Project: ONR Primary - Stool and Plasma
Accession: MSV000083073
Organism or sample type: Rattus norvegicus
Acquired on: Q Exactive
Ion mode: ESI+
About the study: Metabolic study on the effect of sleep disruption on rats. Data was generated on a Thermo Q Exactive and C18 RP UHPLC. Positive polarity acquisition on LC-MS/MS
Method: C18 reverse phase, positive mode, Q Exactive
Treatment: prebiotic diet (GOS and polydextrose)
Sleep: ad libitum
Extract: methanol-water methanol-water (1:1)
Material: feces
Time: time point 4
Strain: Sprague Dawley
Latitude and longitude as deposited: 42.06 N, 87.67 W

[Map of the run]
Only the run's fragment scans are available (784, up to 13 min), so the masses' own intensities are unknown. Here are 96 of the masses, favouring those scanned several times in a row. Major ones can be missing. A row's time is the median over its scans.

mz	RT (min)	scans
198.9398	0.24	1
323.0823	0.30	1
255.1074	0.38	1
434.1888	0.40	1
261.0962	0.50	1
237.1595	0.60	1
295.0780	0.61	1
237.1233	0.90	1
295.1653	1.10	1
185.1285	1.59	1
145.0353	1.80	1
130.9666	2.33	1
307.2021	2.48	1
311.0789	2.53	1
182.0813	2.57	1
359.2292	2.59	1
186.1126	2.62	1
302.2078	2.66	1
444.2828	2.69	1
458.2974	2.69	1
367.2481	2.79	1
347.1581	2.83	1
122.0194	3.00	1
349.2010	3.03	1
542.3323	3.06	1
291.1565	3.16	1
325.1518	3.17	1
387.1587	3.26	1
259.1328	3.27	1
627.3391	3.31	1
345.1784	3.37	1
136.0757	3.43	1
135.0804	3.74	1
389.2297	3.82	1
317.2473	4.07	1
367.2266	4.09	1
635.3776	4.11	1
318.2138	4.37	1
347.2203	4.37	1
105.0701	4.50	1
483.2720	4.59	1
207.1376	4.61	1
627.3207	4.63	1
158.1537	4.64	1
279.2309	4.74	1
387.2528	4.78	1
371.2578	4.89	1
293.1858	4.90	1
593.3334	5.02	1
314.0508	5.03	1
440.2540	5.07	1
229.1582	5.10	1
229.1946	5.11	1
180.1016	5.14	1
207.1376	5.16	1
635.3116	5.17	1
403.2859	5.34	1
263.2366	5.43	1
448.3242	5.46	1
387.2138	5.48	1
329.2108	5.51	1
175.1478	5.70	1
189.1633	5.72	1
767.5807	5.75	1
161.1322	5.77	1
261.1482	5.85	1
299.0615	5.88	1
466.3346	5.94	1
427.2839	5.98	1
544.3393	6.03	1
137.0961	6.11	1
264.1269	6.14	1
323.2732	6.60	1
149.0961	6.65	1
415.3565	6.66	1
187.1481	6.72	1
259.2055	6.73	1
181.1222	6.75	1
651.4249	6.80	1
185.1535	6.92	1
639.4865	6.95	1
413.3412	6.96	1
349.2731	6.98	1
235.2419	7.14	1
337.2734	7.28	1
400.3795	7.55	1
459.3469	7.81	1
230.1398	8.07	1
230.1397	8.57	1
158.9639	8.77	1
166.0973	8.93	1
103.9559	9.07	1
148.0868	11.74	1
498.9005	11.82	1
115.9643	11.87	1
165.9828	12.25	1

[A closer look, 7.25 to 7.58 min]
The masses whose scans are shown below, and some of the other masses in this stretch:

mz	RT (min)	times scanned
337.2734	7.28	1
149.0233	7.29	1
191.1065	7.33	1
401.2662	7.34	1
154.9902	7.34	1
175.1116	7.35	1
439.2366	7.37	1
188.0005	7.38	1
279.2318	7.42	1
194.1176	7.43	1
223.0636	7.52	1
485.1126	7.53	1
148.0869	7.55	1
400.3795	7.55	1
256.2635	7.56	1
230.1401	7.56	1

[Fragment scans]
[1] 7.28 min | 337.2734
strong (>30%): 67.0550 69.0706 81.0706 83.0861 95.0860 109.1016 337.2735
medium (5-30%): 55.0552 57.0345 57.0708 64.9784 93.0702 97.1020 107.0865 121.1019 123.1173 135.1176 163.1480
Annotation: Tentatively the lipid MG 18:2 (C21H38O4, [M+H-H2O]+).
Peak assignments: m/z 337.2735 C21H37O3+ precursor; m/z 163.1480 C12H19+; m/z 135.1176 C10H15+; m/z 123.1173 C9H15+; m/z 121.1019 C9H13+; m/z 109.1016 C8H13+; m/z 107.0865 C8H11+; m/z 97.1020 C7H13+; m/z 95.0860 C7H11+; m/z 93.0702 C7H9+; m/z 83.0861 C6H11+; m/z 81.0706 C6H9+; m/z 69.0706 C5H9+; m/z 67.0550 C5H7+; m/z 57.0708 C4H9+; m/z 57.0345 C3H5O+; m/z 55.0552 C4H7+

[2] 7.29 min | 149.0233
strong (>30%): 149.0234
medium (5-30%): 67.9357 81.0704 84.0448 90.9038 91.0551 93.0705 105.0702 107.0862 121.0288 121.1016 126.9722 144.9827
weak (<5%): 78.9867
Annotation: Tentative composition C8H5O3+.

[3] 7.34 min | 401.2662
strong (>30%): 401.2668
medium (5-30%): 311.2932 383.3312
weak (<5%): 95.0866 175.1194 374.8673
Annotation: The ion is C23H38NaO4+. This ion alone may not settle the call.

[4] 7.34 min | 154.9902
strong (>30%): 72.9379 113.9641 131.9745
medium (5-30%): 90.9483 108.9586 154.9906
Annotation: Likely inorganic or metal-containing ion.

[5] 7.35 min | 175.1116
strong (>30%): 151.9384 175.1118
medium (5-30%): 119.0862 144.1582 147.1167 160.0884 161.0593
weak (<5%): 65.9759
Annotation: The ion is C12H15O+.

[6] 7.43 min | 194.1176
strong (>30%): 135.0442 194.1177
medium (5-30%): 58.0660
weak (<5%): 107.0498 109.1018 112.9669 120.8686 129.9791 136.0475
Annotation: Tentatively (4-carboxyphenyl)methyl-trimethylazanium, C[N+](C)(C)Cc1ccc(C(=O)O)cc1 (C11H16NO2, [M]+).
Peak assignments: m/z 194.1177 C11H16NO2+ precursor; m/z 135.0442 C8H7O2+ (C3H9N lost); m/z 58.0660 C3H8N+
Candidates for C11H16NO2 [M]+, with the chance of each: (4-carboxyphenyl)methyl-trimethylazanium, C[N+](C)(C)Cc1ccc(C(=O)O)cc1 (0.58); (3-carboxyphenyl)methyl-trimethylazanium, C[N+](C)(C)Cc1cccc(C(=O)O)c1 (0.06); not listed (0.36)

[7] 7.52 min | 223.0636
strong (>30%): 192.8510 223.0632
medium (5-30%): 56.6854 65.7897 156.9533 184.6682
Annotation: Likely inorganic or metal-containing ion. This scan alone may not settle the call.

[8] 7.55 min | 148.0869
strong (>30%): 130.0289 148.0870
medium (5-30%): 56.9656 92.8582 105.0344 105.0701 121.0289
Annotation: Tentative composition C8H10N3+. This scan alone may not settle the call.

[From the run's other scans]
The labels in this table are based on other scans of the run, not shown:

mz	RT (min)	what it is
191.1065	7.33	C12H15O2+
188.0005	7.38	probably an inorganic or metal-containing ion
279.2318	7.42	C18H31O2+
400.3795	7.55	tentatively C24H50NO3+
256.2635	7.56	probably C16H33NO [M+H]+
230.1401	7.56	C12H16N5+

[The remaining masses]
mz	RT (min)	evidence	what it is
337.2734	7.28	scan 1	tentatively MG 18:2, C21H38O4 [M+H-H2O]+
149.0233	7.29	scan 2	tentatively C8H5O3+
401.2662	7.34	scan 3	probably C23H38NaO4+
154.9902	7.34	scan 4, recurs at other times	probably an inorganic or metal-containing ion (perhaps background, or a peak's tail)
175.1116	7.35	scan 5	probably C12H15O+
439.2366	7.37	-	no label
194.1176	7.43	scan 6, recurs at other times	tentatively (4-carboxyphenyl)methyl-trimethylazanium, C11H16NO2 [M]+, usually a lab contaminant (perhaps background, or a peak's tail)
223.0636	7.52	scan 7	probably an inorganic or metal-containing ion
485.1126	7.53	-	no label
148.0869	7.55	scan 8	tentatively C8H10N3+